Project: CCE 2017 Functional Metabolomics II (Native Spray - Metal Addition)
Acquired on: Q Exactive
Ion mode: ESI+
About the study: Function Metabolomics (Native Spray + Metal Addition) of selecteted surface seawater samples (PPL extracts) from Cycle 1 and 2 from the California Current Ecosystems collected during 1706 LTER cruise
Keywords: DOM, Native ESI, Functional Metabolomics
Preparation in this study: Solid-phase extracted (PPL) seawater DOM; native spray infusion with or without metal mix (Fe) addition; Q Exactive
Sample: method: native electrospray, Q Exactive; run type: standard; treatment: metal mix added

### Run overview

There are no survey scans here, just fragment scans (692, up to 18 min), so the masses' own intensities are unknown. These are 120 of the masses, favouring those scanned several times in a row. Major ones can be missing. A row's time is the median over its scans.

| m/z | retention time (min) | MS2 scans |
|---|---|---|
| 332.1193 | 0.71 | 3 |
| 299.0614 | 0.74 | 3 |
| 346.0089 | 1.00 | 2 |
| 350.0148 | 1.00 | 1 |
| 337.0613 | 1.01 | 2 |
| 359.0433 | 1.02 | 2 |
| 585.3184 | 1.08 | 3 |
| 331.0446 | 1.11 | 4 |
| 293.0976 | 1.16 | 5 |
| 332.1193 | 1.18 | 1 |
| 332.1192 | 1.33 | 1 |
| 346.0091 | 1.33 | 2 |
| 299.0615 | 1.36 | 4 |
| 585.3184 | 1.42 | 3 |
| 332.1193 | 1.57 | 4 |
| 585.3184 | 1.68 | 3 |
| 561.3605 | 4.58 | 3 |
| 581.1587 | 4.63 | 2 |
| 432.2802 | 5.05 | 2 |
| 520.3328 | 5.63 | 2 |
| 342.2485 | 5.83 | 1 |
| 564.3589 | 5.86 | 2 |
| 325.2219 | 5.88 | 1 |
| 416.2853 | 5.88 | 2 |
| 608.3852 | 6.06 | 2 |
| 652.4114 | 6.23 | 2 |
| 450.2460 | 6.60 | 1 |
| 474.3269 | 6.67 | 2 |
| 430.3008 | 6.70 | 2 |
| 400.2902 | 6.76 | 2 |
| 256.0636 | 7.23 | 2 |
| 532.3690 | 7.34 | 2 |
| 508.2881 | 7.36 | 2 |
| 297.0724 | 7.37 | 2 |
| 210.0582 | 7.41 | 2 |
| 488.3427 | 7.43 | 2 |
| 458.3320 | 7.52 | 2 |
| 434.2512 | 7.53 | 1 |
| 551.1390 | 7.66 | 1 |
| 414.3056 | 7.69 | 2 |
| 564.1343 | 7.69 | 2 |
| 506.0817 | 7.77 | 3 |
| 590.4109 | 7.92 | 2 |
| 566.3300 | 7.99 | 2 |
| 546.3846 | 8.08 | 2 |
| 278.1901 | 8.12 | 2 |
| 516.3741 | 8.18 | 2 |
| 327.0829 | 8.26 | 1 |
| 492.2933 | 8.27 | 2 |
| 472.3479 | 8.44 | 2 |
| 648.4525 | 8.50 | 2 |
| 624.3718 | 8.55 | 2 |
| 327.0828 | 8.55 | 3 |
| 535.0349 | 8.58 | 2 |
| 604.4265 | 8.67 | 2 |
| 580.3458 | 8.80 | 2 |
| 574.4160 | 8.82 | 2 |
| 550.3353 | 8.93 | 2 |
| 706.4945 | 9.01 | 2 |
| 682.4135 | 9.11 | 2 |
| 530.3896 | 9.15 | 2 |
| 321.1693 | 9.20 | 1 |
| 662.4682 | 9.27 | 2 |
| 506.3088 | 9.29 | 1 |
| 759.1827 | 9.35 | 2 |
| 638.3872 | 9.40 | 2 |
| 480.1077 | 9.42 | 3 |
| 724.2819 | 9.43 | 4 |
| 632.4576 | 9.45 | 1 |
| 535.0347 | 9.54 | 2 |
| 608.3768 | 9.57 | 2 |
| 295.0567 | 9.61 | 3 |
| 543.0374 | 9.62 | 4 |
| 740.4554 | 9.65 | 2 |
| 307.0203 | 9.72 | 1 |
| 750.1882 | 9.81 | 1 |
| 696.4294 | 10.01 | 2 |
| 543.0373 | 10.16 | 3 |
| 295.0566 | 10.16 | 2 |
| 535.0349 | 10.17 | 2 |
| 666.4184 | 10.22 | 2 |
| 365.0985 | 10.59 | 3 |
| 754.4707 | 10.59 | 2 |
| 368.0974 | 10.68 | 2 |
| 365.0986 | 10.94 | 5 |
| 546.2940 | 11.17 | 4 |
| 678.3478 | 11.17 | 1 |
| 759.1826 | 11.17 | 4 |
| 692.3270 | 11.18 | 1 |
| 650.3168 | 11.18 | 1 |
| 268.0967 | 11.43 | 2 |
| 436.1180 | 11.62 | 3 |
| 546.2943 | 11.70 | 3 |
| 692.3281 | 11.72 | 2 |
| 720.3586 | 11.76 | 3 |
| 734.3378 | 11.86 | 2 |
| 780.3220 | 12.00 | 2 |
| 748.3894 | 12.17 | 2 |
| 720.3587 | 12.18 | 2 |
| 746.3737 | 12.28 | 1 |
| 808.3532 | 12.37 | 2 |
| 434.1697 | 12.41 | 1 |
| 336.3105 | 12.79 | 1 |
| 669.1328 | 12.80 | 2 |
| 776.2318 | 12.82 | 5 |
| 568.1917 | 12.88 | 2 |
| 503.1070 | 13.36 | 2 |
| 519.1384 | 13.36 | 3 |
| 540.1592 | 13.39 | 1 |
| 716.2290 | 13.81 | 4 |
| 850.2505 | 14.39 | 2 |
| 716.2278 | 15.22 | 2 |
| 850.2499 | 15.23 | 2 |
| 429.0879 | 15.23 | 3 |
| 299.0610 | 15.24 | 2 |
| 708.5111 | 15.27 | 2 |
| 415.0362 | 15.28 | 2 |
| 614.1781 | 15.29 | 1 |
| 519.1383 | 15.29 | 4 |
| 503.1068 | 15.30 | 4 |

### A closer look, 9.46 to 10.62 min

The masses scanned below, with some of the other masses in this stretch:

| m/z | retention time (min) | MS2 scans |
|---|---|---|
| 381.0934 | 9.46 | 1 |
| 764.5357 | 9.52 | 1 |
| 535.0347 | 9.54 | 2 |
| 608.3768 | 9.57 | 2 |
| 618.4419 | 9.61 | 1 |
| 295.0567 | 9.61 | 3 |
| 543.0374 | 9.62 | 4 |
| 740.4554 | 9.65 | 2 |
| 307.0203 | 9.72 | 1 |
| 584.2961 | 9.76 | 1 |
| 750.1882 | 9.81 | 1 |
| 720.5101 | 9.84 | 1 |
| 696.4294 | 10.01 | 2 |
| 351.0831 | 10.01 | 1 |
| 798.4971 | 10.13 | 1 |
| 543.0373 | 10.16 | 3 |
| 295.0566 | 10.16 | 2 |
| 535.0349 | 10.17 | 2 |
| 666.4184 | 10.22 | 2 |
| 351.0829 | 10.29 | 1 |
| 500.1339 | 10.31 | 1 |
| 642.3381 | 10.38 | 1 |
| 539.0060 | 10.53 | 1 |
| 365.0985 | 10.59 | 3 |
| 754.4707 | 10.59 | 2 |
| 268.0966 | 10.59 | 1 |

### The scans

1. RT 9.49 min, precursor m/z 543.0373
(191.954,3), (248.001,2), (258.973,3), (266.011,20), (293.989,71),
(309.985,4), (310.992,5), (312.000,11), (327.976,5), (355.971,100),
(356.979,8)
Reads as inorganic or metal-containing ion.

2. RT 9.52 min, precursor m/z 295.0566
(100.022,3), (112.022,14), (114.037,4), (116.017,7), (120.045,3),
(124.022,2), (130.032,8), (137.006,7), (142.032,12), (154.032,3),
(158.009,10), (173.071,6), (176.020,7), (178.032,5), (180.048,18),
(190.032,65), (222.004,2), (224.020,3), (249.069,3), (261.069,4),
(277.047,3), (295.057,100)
Likely formula C13H14N2O2S2 ([M+H]+, ion C13H15N2O2S2+).
Annotated peaks:
  295.057 precursor
  277.047 C13H13N2OS2+ loss of H2O
  261.069 C13H13N2O2S+ loss of H2S
  249.069 C12H13N2O2S+ loss of CH2S
  224.020 C10H10NOS2+ loss of C3H5NO
  190.032 C10H8NOS+ loss of C3H7NOS
  180.048 C9H10NOS+ loss of C4H5NOS
  178.032 C9H8NOS+ loss of C4H7NOS
  176.020 C6H10NOS2+ loss of C7H5NO
  173.071 C10H9N2O+ loss of C3H6OS2
  158.009 C6H8NS2+ loss of C7H7NO2
  154.032 C7H8NOS+ loss of C6H7NOS
  142.032 C6H8NOS+ loss of C7H7NOS
  137.006 C7H5OS+ loss of C6H10N2OS
  130.032 C5H8NOS+ loss of C8H7NOS
  120.045 C7H6NO+ loss of C6H9NOS2
  116.017 C4H6NOS+ loss of C9H9NOS
  114.037 C5H8NS+ loss of C8H7NO2S
  112.022 C5H6NS+ loss of C8H9NO2S
  100.022 C4H6NS+ loss of C9H9NO2S
Structure candidates for C13H14N2O2S2 [M+H]+, most likely first:
  O=CC1CSC(C2CSC(c3ccccc3O)=N2)N1 (in silico) 20%
  not listed 80%

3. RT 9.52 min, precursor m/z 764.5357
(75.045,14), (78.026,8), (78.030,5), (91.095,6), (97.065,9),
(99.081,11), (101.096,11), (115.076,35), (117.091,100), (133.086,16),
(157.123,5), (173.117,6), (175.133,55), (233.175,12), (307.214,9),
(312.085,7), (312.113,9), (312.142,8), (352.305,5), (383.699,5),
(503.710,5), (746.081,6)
Fragments with one fitting formula: 157.123 C9H17O2+, 117.091 C6H13O2+, 115.076 C6H11O2+, 101.096 C6H13O+, 99.081 C6H11O+, 97.065 C6H9O+, 75.045 C3H7O2+. No formula scored well. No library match.

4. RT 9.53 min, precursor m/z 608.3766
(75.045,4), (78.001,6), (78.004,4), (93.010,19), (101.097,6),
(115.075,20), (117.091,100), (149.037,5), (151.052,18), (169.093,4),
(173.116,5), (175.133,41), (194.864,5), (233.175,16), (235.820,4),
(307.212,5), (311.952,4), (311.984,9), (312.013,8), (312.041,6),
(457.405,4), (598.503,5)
Fragments with one fitting formula: 117.091 C6H13O2+, 101.097 C6H13O+. No formula scored well. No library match.

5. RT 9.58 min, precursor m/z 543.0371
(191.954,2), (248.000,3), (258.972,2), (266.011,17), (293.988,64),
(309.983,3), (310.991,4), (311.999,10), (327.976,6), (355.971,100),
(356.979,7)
Reads as inorganic or metal-containing ion.

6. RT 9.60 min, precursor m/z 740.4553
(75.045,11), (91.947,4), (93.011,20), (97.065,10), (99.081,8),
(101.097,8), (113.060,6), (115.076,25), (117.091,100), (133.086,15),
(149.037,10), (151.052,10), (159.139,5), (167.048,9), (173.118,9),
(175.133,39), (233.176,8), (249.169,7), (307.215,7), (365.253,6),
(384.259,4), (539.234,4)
Fragments with one fitting formula: 133.086 C6H13O3+, 117.091 C6H13O2+, 113.060 C6H9O2+, 101.097 C6H13O+, 99.081 C6H11O+, 97.065 C6H9O+, 75.045 C3H7O2+. Often a marker: 133.086 (polyethylene glycol unit); isomers are possible. Candidate ion formulas, none certain: C37H67NNaO12+, score 0.11. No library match.

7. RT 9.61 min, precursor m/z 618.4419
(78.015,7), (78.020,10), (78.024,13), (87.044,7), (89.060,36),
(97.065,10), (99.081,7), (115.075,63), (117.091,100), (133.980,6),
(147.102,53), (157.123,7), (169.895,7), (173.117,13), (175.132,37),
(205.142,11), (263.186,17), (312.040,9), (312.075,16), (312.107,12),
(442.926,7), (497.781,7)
Fragments with one fitting formula: 157.123 C9H17O2+, 117.091 C6H13O2+, 99.081 C6H11O+, 97.065 C6H9O+, 89.060 C4H9O2+, 87.044 C4H7O2+. Often a marker: 89.060 (polyethylene glycol unit); isomers are possible. No formula scored well. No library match.

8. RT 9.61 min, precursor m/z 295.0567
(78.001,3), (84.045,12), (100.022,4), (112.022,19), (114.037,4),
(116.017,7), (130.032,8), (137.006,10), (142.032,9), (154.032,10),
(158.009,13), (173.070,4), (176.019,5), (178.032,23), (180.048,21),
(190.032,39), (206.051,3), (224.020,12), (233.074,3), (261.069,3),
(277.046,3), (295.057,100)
Likely formula C13H14N2O2S2 ([M+H]+, ion C13H15N2O2S2+).
Annotated peaks:
  295.057 precursor
  277.046 C13H13N2OS2+ loss of H2O
  261.069 C13H13N2O2S+ loss of H2S
  233.074 C12H13N2OS+ loss of CH2OS
  224.020 C10H10NOS2+ loss of C3H5NO
  190.032 C10H8NOS+ loss of C3H7NOS
  180.048 C9H10NOS+ loss of C4H5NOS
  178.032 C9H8NOS+ loss of C4H7NOS
  176.019 C6H10NOS2+ loss of C7H5NO
  173.070 C10H9N2O+ loss of C3H6OS2
  158.009 C6H8NS2+ loss of C7H7NO2
  154.032 C7H8NOS+ loss of C6H7NOS
  142.032 C6H8NOS+ loss of C7H7NOS
  137.006 C7H5OS+ loss of C6H10N2OS
  130.032 C5H8NOS+ loss of C8H7NOS
  116.017 C4H6NOS+ loss of C9H9NOS
  114.037 C5H8NS+ loss of C8H7NO2S
  112.022 C5H6NS+ loss of C8H9NO2S
  100.022 C4H6NS+ loss of C9H9NO2S
  84.045 C4H6NO+
  78.001 CH4NOS+
Structure candidates for C13H14N2O2S2 [M+H]+, most likely first:
  O=CC1CSC(C2CSC(c3ccccc3O)=N2)N1 (in silico) 19%
  not listed 81%

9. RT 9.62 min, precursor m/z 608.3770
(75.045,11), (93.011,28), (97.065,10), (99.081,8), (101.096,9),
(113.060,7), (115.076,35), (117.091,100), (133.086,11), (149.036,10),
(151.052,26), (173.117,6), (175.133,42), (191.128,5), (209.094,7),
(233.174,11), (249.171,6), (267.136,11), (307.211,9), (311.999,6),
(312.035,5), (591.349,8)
Fragments with one fitting formula: 133.086 C6H13O3+, 117.091 C6H13O2+, 115.076 C6H11O2+, 101.096 C6H13O+, 99.081 C6H11O+, 97.065 C6H9O+, 75.045 C3H7O2+. No formula scored well. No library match.

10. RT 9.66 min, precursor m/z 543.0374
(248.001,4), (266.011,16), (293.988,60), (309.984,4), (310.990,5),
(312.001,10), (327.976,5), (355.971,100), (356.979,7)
Reads as inorganic or metal-containing ion.

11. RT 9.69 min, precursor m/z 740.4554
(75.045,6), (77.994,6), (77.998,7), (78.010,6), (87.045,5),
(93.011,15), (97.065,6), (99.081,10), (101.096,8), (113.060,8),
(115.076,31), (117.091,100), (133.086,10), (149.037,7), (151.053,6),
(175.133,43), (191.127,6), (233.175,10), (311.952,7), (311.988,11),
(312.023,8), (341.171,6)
Fragments with one fitting formula: 115.076 C6H11O2+, 101.096 C6H13O+, 99.081 C6H11O+, 97.065 C6H9O+, 75.045 C3H7O2+. No formula scored well. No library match.

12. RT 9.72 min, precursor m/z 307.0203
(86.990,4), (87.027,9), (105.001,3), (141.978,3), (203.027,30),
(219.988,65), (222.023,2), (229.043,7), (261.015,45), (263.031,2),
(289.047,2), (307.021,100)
Tentatively O=C(O)C1CSC(c2csc(-c3ccccc3O)n2)=N1 (C13H10N2O3S2, [M+H]+). Likely class: Carboxylic acids and derivatives.
Annotated peaks:
  307.021 precursor
  261.015 C12H9N2OS2+ loss of CH2O2
  229.043 C12H9N2OS+ loss of CH2O2S
  219.988 C10H6NOS2+ loss of C3H5NO2
  203.027 C10H7N2OS+ loss of C3H4O2S
  141.978 C5H4NS2+ loss of C8H7NO3
  86.990 C3H3OS+
Structure candidates for C13H10N2O3S2 [M+H]+, most likely first:
  O=C(O)C1CSC(c2csc(-c3ccccc3O)n2)=N1 55%
  C=COc1ccc2nc(C3=NC(C(=O)O)CS3)sc2c1 6%
  O=C(O)C1CSC(C=Cc2nc3ccc(O)cc3s2)=N1 3%
  not listed 36%

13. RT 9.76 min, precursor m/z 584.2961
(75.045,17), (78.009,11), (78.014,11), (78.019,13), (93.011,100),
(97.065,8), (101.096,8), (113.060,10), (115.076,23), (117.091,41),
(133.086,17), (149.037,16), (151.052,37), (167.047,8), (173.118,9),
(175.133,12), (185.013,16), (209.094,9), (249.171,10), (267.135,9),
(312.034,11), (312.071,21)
Fragments with one fitting formula: 173.118 C9H17O3+, 133.086 C6H13O3+, 117.091 C6H13O2+, 115.076 C6H11O2+, 113.060 C6H9O2+, 101.096 C6H13O+, 97.065 C6H9O+, 75.045 C3H7O2+. Often a marker: 133.086 (polyethylene glycol unit); isomers are possible. No formula scored well. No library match.

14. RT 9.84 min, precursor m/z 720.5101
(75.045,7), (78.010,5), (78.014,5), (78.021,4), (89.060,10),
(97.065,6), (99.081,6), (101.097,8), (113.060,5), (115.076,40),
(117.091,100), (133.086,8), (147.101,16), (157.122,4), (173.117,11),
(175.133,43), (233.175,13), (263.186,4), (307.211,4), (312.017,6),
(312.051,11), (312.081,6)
Fragments with one fitting formula: 117.091 C6H13O2+, 115.076 C6H11O2+, 101.097 C6H13O+, 97.065 C6H9O+, 89.060 C4H9O2+, 75.045 C3H7O2+. No formula scored well. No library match.

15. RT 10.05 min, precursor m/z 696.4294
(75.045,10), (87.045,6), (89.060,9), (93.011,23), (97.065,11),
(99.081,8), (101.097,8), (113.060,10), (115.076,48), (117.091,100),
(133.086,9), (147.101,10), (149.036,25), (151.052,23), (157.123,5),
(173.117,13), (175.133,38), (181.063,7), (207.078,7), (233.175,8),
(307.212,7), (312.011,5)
Fragments with one fitting formula: 117.091 C6H13O2+, 115.076 C6H11O2+, 113.060 C6H9O2+, 101.097 C6H13O+, 99.081 C6H11O+, 97.065 C6H9O+, 89.060 C4H9O2+, 87.045 C4H7O2+, 75.045 C3H7O2+. No formula scored well. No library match.

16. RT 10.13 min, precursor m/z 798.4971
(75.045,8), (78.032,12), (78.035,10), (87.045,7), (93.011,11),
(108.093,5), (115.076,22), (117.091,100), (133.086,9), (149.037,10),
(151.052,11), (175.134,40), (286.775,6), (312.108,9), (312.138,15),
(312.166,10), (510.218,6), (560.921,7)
Fragments with one fitting formula: 133.086 C6H13O3+, 117.091 C6H13O2+, 115.076 C6H11O2+, 87.045 C4H7O2+, 75.045 C3H7O2+. No formula scored well. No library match.

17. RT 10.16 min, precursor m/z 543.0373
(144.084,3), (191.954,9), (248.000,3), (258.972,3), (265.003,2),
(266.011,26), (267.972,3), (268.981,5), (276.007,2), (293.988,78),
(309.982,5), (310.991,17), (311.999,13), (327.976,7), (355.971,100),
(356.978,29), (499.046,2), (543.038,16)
Reads as inorganic or metal-containing ion.

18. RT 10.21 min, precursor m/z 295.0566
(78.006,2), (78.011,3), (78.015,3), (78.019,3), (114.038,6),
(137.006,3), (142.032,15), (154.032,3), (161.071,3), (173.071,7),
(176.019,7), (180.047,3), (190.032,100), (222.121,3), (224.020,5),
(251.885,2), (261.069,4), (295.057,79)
Likely formula C13H14N2O2S2 ([M+H]+, ion C13H15N2O2S2+).
Annotated peaks:
  295.057 precursor
  224.020 C10H10NOS2+ loss of C3H5NO
  190.032 C10H8NOS+ loss of C3H7NOS
  176.019 C6H10NOS2+ loss of C7H5NO
  173.071 C10H9N2O+ loss of C3H6OS2
  142.032 C6H8NOS+ loss of C7H7NOS
  114.038 C5H8NS+ loss of C8H7NO2S
Structure candidates for C13H14N2O2S2 [M+H]+, most likely first:
  O=CC1CSC(C2CSC(c3ccccc3O)=N2)N1 (in silico) 20%
  not listed 80%

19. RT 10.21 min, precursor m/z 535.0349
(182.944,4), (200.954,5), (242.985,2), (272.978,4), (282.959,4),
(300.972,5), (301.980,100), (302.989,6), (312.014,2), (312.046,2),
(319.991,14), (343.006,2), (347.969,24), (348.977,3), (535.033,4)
Reads as inorganic or metal-containing ion.

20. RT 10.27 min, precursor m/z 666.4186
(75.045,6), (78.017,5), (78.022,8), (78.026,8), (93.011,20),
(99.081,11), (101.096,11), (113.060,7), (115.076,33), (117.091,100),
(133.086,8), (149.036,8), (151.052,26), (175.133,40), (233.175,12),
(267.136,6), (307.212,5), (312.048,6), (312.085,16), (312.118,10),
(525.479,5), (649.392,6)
Fragments with one fitting formula: 117.091 C6H13O2+, 115.076 C6H11O2+, 113.060 C6H9O2+, 101.096 C6H13O+, 99.081 C6H11O+, 75.045 C3H7O2+. No formula scored well. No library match.

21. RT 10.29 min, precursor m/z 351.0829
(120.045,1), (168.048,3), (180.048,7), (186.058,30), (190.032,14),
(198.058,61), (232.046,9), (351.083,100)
Likely formula C16H18N2O3S2 ([M+H]+, ion C16H19N2O3S2+).
Annotated peaks:
  351.083 precursor
  232.046 C9H14NO2S2+ loss of C7H5NO
  198.058 C9H12NO2S+ loss of C7H7NOS
  190.032 C10H8NOS+ loss of C6H11NO2S
  186.058 C8H12NO2S+ loss of C8H7NOS
  180.048 C9H10NOS+ loss of C7H9NO2S
  168.048 C8H10NOS+ loss of C8H9NO2S

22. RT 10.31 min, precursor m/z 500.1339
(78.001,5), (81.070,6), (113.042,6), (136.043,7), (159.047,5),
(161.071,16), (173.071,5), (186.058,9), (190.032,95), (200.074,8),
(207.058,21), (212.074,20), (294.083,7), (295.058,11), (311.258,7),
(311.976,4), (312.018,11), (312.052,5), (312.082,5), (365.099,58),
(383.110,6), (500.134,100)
Likely formula C21H29N3O5S3 ([M+H]+, ion C21H30N3O5S3+).
Annotated peaks:
  500.134 precursor
  383.110 C17H23N2O4S2+ loss of C4H7NOS
  365.099 C17H21N2O3S2+ loss of C4H9NO2S
  312.052 C9H18N3O3S3+ loss of C12H12O2
  312.018 C13H14NO2S3+ loss of C8H16N2O3
  311.976 C10H6N3O5S2+ loss of C11H24S
  295.058 C13H15N2O2S2+
  294.083 C11H20NO4S2+
  212.074 C10H14NO2S+
  207.058 C10H11N2OS+
  200.074 C9H14NO2S+
  190.032 C10H8NOS+
  186.058 C8H12NO2S+
  173.071 C10H9N2O+
  161.071 C9H9N2O+
  159.047 C7H11O2S+
  136.043 C4H10NO2S+
  113.042 C6H9S+
  81.070 C6H9+
  78.001 CH4NOS+

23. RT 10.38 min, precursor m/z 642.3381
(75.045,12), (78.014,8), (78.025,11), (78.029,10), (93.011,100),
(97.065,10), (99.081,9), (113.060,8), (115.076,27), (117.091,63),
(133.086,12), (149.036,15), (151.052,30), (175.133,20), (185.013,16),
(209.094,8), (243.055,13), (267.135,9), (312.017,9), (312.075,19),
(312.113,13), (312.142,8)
Fragments with one fitting formula: 117.091 C6H13O2+, 113.060 C6H9O2+, 99.081 C6H11O+, 97.065 C6H9O+, 75.045 C3H7O2+. No formula scored well. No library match.

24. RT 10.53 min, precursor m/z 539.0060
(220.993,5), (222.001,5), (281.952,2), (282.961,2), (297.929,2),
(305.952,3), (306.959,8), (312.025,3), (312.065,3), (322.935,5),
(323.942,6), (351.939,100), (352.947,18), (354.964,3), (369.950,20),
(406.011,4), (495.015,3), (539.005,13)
Reads as inorganic or metal-containing ion.

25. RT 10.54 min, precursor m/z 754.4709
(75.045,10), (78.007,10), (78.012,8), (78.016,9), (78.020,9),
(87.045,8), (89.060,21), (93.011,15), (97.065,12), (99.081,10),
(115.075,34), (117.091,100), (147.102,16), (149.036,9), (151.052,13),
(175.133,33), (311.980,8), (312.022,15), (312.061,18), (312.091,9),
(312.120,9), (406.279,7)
Fragments with one fitting formula: 97.065 C6H9O+, 89.060 C4H9O2+, 87.045 C4H7O2+, 75.045 C3H7O2+. Often a marker: 89.060 (polyethylene glycol unit); isomers are possible. No formula scored well. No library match.

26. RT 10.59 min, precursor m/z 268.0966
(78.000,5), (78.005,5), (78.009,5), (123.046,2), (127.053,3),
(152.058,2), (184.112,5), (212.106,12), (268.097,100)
Tentative composition C16H14NO3+.

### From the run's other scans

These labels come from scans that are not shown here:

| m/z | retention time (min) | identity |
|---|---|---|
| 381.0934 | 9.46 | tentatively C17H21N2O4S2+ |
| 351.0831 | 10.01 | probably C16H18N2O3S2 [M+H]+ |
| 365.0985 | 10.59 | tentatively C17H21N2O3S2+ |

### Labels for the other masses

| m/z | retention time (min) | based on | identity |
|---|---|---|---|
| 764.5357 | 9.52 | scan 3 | unlabelled |
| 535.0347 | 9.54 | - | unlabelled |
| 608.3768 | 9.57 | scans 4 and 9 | unlabelled |
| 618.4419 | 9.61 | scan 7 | unlabelled |
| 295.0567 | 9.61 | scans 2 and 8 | probably C13H14N2O2S2 [M+H]+ |
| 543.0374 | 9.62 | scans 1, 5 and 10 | probably an inorganic or metal-containing ion |
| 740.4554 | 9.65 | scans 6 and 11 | unlabelled |
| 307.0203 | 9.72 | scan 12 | tentatively O=C(O)C1CSC(c2csc(-c3ccccc3O)n2)=N1, C13H10N2O3S2 [M+H]+ |
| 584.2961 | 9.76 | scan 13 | unlabelled |
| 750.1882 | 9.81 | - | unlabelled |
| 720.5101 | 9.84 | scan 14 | unlabelled |
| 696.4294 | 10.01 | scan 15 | unlabelled |
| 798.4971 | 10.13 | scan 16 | unlabelled |
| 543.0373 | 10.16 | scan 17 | probably an inorganic or metal-containing ion |
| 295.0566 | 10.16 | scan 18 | probably C13H14N2O2S2 [M+H]+ |
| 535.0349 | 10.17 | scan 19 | probably an inorganic or metal-containing ion |
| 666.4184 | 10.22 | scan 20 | unlabelled |
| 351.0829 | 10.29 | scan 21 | probably C16H18N2O3S2 [M+H]+ |
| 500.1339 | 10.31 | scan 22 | probably C21H29N3O5S3 [M+H]+ |
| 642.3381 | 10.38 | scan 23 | unlabelled |
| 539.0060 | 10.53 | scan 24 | probably an inorganic or metal-containing ion |
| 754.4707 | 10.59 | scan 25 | unlabelled |
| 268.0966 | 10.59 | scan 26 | tentatively C16H14NO3+ |